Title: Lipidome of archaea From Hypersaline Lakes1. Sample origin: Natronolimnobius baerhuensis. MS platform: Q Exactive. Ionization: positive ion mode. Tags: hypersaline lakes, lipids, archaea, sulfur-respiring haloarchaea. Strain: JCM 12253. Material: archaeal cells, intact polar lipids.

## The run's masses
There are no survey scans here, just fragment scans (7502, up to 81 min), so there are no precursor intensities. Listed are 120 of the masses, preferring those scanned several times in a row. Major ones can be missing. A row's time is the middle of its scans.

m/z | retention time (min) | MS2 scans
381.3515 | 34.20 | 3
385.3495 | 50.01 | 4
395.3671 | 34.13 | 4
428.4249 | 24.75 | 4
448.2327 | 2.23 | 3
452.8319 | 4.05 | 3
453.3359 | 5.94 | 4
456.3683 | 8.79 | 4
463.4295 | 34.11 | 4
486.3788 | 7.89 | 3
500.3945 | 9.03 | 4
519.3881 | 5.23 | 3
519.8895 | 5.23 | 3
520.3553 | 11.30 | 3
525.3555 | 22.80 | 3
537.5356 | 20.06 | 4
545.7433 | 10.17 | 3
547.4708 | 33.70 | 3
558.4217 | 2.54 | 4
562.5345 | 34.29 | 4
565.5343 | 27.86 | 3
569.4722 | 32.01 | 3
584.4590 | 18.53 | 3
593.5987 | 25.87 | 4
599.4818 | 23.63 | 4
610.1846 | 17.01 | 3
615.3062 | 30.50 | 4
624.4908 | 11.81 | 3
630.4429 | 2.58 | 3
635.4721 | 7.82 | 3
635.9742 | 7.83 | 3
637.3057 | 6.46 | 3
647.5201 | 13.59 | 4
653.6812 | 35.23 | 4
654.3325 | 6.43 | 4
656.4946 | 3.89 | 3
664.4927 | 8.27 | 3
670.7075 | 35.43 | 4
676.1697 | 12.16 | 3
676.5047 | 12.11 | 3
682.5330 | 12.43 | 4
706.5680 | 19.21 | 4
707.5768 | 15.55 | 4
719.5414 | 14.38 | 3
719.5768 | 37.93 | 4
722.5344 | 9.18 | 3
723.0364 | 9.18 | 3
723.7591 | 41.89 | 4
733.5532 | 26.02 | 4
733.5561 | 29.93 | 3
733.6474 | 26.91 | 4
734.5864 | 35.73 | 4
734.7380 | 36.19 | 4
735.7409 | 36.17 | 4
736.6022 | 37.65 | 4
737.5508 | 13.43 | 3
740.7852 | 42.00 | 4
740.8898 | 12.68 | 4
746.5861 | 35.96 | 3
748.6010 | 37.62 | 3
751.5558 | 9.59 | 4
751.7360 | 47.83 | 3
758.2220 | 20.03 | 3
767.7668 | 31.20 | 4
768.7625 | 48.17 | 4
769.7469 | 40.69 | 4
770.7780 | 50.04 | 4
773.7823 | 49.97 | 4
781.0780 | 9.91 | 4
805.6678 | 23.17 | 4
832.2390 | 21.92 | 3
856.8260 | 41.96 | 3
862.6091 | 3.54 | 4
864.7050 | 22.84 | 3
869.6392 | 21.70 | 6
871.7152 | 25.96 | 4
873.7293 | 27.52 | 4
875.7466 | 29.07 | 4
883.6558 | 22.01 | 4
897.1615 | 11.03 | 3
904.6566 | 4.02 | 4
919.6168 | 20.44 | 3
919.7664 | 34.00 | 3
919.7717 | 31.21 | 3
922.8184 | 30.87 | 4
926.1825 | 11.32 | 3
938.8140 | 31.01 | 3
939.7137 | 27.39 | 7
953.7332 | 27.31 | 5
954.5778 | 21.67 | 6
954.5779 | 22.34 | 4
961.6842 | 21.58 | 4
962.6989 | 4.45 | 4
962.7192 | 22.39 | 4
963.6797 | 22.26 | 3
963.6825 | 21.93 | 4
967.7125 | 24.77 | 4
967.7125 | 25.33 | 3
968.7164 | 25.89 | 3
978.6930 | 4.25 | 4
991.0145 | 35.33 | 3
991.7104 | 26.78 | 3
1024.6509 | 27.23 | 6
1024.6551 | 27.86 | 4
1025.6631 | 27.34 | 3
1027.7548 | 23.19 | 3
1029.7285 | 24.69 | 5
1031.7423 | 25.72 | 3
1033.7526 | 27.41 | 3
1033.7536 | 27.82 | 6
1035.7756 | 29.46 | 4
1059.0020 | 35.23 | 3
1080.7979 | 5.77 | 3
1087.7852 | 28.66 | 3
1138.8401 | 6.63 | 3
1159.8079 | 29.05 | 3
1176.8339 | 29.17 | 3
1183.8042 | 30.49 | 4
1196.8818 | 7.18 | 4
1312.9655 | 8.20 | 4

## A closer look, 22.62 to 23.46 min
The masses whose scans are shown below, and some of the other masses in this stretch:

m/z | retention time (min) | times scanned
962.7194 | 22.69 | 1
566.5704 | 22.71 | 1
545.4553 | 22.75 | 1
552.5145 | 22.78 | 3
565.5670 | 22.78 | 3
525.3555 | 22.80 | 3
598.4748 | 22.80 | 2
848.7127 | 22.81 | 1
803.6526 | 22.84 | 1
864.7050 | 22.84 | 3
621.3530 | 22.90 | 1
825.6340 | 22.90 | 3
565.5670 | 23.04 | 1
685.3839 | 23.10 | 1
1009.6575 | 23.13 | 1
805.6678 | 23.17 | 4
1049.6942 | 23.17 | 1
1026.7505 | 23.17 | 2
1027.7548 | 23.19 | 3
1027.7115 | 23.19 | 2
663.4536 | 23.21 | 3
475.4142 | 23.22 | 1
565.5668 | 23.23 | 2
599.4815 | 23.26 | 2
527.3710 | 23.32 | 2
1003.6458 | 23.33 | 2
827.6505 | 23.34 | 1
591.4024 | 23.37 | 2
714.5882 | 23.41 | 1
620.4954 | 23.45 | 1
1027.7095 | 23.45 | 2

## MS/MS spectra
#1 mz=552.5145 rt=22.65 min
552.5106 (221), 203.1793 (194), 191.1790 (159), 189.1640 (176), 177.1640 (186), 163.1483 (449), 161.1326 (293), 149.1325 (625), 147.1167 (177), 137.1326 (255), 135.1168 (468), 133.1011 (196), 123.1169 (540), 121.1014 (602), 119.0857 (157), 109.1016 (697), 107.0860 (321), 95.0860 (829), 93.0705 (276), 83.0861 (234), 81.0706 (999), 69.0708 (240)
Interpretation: The ion is C38H66NO+. (p = 0.92). Class: Prenol lipids.
Assigned peaks:
69.0708: C5H9+
81.0706: C6H9+
83.0861: C6H11+
93.0705: C7H9+
95.0860: C7H11+
107.0860: C8H11+
109.1016: C8H13+
119.0857: C9H11+
121.1014: C9H13+
123.1169: C9H15+
133.1011: C10H13+
135.1168: C10H15+
137.1326: C10H17+
147.1167: C11H15+
149.1325: C11H17+
161.1326: C12H17+
163.1483: C12H19+
177.1640: C13H21+
189.1640: C14H21+
203.1793: C15H23+
552.5106: C38H66NO+ precursor

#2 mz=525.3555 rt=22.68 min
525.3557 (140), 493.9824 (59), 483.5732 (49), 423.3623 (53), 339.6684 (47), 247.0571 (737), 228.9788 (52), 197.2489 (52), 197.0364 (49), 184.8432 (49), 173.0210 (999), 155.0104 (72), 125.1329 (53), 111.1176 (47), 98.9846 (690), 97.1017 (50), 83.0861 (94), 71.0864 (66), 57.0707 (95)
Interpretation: C26H54O8P+; most likely C26H53O8P as [M+H]+. No structure assigned. (p = 0.94).
Assigned peaks:
57.0707: C4H9+
71.0864: C5H11+
83.0861: C6H11+
97.1017: C7H13+
98.9846: H4O4P+
111.1176: C8H15+
125.1329: C9H17+
155.0104: C3H8O5P+
173.0210: C3H10O6P+
197.0364: C9H10O3P+
423.3623: C23H52O4P+ loss of C3H2O4
525.3557: C26H54O8P+ precursor

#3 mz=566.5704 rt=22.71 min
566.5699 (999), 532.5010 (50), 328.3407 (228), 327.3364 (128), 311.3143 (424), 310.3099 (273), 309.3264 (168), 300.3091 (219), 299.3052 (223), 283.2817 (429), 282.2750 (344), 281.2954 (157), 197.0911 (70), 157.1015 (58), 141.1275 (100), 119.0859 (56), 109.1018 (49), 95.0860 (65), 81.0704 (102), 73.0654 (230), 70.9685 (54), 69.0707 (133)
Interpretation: The ion is C36H73N2O2+. The selected precursor is its M+1 isotope peak.

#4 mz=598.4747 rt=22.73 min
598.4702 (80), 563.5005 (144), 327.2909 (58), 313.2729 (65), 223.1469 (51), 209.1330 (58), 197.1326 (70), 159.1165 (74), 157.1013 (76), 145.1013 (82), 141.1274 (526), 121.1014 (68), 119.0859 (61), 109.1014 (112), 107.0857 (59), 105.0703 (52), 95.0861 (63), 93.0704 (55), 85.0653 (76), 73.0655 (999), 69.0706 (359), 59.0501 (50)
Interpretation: Low-mass fragments fit 157.1013 C12H13+, 145.1013 C11H13+, 121.1014 C9H13+, 119.0859 C9H11+, 109.1014 C8H13+, 107.0857 C8H11+, 105.0703 C8H9+, 95.0861 C7H11+, 93.0704 C7H9+, 85.0653 C5H9O+, 73.0655 C4H9O+, 69.0706 C5H9+.

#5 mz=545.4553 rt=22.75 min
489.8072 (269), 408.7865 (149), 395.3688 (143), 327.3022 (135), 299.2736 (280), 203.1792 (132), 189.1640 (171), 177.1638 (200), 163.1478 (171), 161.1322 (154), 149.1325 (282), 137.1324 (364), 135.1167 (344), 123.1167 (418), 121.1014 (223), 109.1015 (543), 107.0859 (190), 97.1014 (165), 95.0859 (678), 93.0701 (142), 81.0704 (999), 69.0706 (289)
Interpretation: Low-mass fragments fit 121.1014 C9H13+, 109.1015 C8H13+, 107.0859 C8H11+, 97.1014 C7H13+, 95.0859 C7H11+, 93.0701 C7H9+, 81.0704 C6H9+, 69.0706 C5H9+. Candidate ion formulas, none certain: C35H61O4+ 0.15.

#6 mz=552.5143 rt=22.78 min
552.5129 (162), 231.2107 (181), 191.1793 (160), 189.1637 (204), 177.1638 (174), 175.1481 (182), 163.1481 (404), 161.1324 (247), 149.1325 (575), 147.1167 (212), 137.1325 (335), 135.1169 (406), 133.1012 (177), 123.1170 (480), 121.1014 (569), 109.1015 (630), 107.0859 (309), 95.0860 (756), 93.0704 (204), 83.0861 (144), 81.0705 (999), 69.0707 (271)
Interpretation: The ion is C38H66NO+. (p = 0.92). Class: Prenol lipids.
Assigned peaks:
69.0707: C5H9+
81.0705: C6H9+
83.0861: C6H11+
93.0704: C7H9+
95.0860: C7H11+
107.0859: C8H11+
109.1015: C8H13+
121.1014: C9H13+
123.1170: C9H15+
133.1012: C10H13+
135.1169: C10H15+
137.1325: C10H17+
147.1167: C11H15+
149.1325: C11H17+
161.1324: C12H17+
163.1481: C12H19+
175.1481: C13H19+
177.1638: C13H21+
189.1637: C14H21+
191.1793: C14H23+
552.5129: C38H66NO+ precursor

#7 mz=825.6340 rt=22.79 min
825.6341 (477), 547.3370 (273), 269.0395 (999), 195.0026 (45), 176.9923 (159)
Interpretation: Tentative composition C46H91NaO8P+. Another ion of the same compound would help confirm this.

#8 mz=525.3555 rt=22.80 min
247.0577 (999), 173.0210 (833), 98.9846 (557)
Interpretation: The ion is C26H54O8P+. (p = 0.97).
Assigned peaks:
98.9846: H4O4P+
173.0210: C3H10O6P+

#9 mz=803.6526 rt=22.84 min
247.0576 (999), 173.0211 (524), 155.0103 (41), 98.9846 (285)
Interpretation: Tentative composition C46H92O8P+.

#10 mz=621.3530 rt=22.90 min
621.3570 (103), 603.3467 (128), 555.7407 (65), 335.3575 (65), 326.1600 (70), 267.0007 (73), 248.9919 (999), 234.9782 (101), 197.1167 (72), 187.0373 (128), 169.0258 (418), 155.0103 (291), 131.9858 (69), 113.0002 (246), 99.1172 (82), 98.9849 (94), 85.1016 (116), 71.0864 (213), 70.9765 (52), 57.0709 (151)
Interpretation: C27H59O11P2+; most likely C27H58O11P2 as [M+H]+. No structure assigned. (p = 0.93).
Assigned peaks:
57.0709: C4H9+
71.0864: C5H11+
85.1016: C6H13+
98.9849: H4O4P+
99.1172: C7H15+
113.0002: CH6O4P+
155.0103: C3H8O5P+
169.0258: C4H10O5P+
187.0373: C4H12O6P+
234.9782: C3H9O8P2+
603.3467: C27H57O10P2+ loss of H2O
621.3570: C27H59O11P2+ precursor

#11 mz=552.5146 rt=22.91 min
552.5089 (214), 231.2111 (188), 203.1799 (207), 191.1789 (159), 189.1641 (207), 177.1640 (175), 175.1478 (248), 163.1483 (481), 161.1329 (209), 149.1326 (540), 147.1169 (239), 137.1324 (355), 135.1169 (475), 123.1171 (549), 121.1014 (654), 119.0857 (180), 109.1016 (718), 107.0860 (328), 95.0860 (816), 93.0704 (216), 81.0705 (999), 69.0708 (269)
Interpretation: The ion is C38H66NO+. (p = 0.92). Class: Prenol lipids.
Assigned peaks:
69.0708: C5H9+
81.0705: C6H9+
93.0704: C7H9+
95.0860: C7H11+
107.0860: C8H11+
109.1016: C8H13+
119.0857: C9H11+
121.1014: C9H13+
123.1171: C9H15+
135.1169: C10H15+
137.1324: C10H17+
147.1169: C11H15+
149.1326: C11H17+
161.1329: C12H17+
163.1483: C12H19+
177.1640: C13H21+
189.1641: C14H21+
203.1799: C15H23+
231.2111: C17H27+

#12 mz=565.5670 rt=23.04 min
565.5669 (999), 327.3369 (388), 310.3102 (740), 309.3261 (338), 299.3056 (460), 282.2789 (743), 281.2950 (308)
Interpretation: The ion is C36H73N2O2+.

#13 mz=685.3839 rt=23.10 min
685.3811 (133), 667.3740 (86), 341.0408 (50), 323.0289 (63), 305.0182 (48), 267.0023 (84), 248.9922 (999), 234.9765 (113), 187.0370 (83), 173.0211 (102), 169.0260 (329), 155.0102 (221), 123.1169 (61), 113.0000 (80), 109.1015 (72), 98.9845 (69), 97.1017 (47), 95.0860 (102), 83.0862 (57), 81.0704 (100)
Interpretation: Low-mass fragments fit 123.1169 C9H15+, 109.1015 C8H13+, 95.0860 C7H11+, 83.0862 C6H11+, 81.0704 C6H9+.

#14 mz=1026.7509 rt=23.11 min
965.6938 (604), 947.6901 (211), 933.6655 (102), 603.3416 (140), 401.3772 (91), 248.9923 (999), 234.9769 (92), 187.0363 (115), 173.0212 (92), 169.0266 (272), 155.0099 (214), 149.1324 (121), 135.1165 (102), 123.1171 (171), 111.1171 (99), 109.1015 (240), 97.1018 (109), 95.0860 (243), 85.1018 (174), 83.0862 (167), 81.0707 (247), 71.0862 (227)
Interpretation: Low-mass fragments fit 123.1171 C9H15+, 111.1171 C8H15+, 109.1015 C8H13+, 97.1018 C7H13+, 95.0860 C7H11+, 85.1018 C6H13+, 83.0862 C6H11+, 81.0707 C6H9+, 71.0862 C5H11+.

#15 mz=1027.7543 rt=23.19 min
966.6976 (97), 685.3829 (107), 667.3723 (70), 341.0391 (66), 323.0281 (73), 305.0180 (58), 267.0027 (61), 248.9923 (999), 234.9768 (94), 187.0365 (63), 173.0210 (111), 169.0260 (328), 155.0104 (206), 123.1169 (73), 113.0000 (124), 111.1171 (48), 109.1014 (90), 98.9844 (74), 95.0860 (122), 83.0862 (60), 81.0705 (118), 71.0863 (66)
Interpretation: Low-mass fragments fit 123.1169 C9H15+, 109.1014 C8H13+, 95.0860 C7H11+, 83.0862 C6H11+, 81.0705 C6H9+, 71.0863 C5H11+.

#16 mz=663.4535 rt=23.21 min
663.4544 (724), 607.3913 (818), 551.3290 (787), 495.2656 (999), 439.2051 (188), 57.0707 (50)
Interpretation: [M+H]+ of C42H63O4P, probably Tris(2,4-di-tert-butylphenyl)phosphate, CC(C)(C)c1ccc(OP(=O)(Oc2ccc(C(C)(C)C)cc2C(C)(C)C)Oc2ccc(C(C)(C)C)cc2C(C)(C)C)c(C(C)(C)C)c1.

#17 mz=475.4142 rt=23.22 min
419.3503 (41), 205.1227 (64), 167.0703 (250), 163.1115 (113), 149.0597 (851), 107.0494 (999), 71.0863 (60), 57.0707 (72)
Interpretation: Likely octadecyl 3-(3-tert-butyl-4-hydroxyphenyl)propanoate, CCCCCCCCCCCCCCCCCCOC(=O)CCc1ccc(O)c(C(C)(C)C)c1 or a close isomer (C31H54O3, [M+H]+). (p = 0.71). Class: Fatty Acyls.
Assigned peaks:
57.0707: C4H9+
71.0863: C5H11+
107.0494: C7H7O+
149.0597: C9H9O2+
163.1115: C11H15O+
167.0703: C9H11O3+
205.1227: C13H17O2+

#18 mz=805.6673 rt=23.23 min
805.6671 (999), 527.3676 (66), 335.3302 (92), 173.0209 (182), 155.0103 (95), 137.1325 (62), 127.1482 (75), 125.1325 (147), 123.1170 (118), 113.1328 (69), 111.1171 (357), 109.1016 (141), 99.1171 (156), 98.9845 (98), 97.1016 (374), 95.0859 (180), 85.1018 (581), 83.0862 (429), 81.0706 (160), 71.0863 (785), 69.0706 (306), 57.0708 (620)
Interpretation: Low-mass fragments fit 137.1325 C10H17+, 127.1482 C9H19+, 125.1325 C9H17+, 123.1170 C9H15+, 113.1328 C8H17+, 111.1171 C8H15+, 109.1016 C8H13+, 99.1171 C7H15+, 97.1016 C7H13+, 95.0859 C7H11+, 85.1018 C6H13+, 83.0862 C6H11+, 81.0706 C6H9+, 71.0863 C5H11+, 69.0706 C5H9+.

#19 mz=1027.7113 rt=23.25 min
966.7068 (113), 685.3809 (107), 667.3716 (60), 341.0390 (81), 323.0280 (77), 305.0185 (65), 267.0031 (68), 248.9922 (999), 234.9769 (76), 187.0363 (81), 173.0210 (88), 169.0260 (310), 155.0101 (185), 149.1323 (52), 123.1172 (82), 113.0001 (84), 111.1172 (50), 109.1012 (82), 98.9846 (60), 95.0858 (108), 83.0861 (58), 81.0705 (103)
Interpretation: Low-mass fragments fit 123.1172 C9H15+, 109.1012 C8H13+, 95.0858 C7H11+, 83.0861 C6H11+, 81.0705 C6H9+.

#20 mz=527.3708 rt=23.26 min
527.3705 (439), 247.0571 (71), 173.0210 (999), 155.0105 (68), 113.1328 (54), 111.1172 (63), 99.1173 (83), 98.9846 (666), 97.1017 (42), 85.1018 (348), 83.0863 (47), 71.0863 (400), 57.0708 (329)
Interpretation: The ion is C26H56O8P+. (p = 0.99).
Assigned peaks:
57.0708: C4H9+
71.0863: C5H11+
83.0863: C6H11+
85.1018: C6H13+
97.1017: C7H13+
98.9846: H4O4P+
99.1173: C7H15+
111.1172: C8H15+
113.1328: C8H17+
155.0105: C3H8O5P+
173.0210: C3H10O6P+
527.3705: C26H56O8P+ precursor

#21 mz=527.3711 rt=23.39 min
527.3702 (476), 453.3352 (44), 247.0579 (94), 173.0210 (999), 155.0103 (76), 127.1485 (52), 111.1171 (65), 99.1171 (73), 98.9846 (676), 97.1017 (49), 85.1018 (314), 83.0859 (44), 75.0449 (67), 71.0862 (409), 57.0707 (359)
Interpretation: C26H56O8P+; most likely C26H55O8P as [M+H]+. No structure assigned. (p = 0.98).
Assigned peaks:
57.0707: C4H9+
71.0862: C5H11+
75.0449: C3H7O2+
83.0859: C6H11+
85.1018: C6H13+
97.1017: C7H13+
98.9846: H4O4P+
99.1171: C7H15+
111.1171: C8H15+
127.1485: C9H19+
155.0103: C3H8O5P+
173.0210: C3H10O6P+
247.0579: C6H16O8P+
453.3352: C23H50O6P+ loss of C3H6O2
527.3702: C26H56O8P+ precursor

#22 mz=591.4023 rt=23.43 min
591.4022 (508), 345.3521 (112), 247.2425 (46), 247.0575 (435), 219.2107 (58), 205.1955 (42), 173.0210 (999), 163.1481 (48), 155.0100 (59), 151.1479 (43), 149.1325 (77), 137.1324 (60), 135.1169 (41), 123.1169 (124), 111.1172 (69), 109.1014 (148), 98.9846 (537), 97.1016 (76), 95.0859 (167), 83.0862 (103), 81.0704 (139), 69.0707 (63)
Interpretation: Tentative composition C31H60O8P+. (p = 0.56).
Assigned peaks:
69.0707: C5H9+
81.0704: C6H9+
83.0862: C6H11+
95.0859: C7H11+
97.1016: C7H13+
98.9846: H4O4P+
109.1014: C8H13+
111.1172: C8H15+
123.1169: C9H15+
135.1169: C10H15+
137.1324: C10H17+
149.1325: C11H17+
151.1479: C11H19+
155.0100: C3H8O5P+
163.1481: C12H19+
173.0210: C3H10O6P+
205.1955: C15H25+
219.2107: C16H27+
247.2425: C18H31+
345.3521: C25H45+
591.4022: C31H60O8P+ precursor

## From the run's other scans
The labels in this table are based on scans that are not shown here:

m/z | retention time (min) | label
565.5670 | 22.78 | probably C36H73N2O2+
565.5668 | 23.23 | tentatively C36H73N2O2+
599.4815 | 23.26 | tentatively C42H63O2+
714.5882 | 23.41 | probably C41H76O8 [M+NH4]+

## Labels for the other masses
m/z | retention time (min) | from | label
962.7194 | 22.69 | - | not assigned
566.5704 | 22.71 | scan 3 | perhaps an isotope peak of C36H73N2O2+
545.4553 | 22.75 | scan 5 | not assigned
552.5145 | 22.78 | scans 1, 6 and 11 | C38H66NO+
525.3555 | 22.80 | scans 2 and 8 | probably C26H53O8P [M+H]+
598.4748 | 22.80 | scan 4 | not assigned
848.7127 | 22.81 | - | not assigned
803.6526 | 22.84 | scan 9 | tentatively C46H92O8P+
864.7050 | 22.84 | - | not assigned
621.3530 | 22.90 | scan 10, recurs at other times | probably C27H58O11P2 [M+H]+ (perhaps background, or a peak's tail)
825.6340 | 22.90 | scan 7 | tentatively C46H91NaO8P+
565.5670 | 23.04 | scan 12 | probably C36H73N2O2+
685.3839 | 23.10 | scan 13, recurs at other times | not assigned (perhaps background, or a peak's tail)
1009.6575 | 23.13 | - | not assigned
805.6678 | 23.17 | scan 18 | not assigned
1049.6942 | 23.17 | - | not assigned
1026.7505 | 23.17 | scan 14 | not assigned
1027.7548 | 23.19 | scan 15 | not assigned
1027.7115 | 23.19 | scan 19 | not assigned
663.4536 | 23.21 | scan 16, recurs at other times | likely Tris(2,4-di-tert-butylphenyl)phosphate, C42H63O4P [M+H]+, usually a lab contaminant (perhaps background, or a peak's tail)
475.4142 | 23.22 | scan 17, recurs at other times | likely octadecyl 3-(3-tert-butyl-4-hydroxyphenyl)propanoate or an isomer, C31H54O3 [M+H]+, usually a lab contaminant (perhaps background, or a peak's tail)
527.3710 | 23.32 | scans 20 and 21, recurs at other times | probably C26H55O8P [M+H]+ (perhaps background, or a peak's tail)
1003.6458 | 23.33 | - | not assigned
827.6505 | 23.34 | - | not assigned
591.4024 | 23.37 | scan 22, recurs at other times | tentatively C31H60O8P+ (perhaps background, or a peak's tail)
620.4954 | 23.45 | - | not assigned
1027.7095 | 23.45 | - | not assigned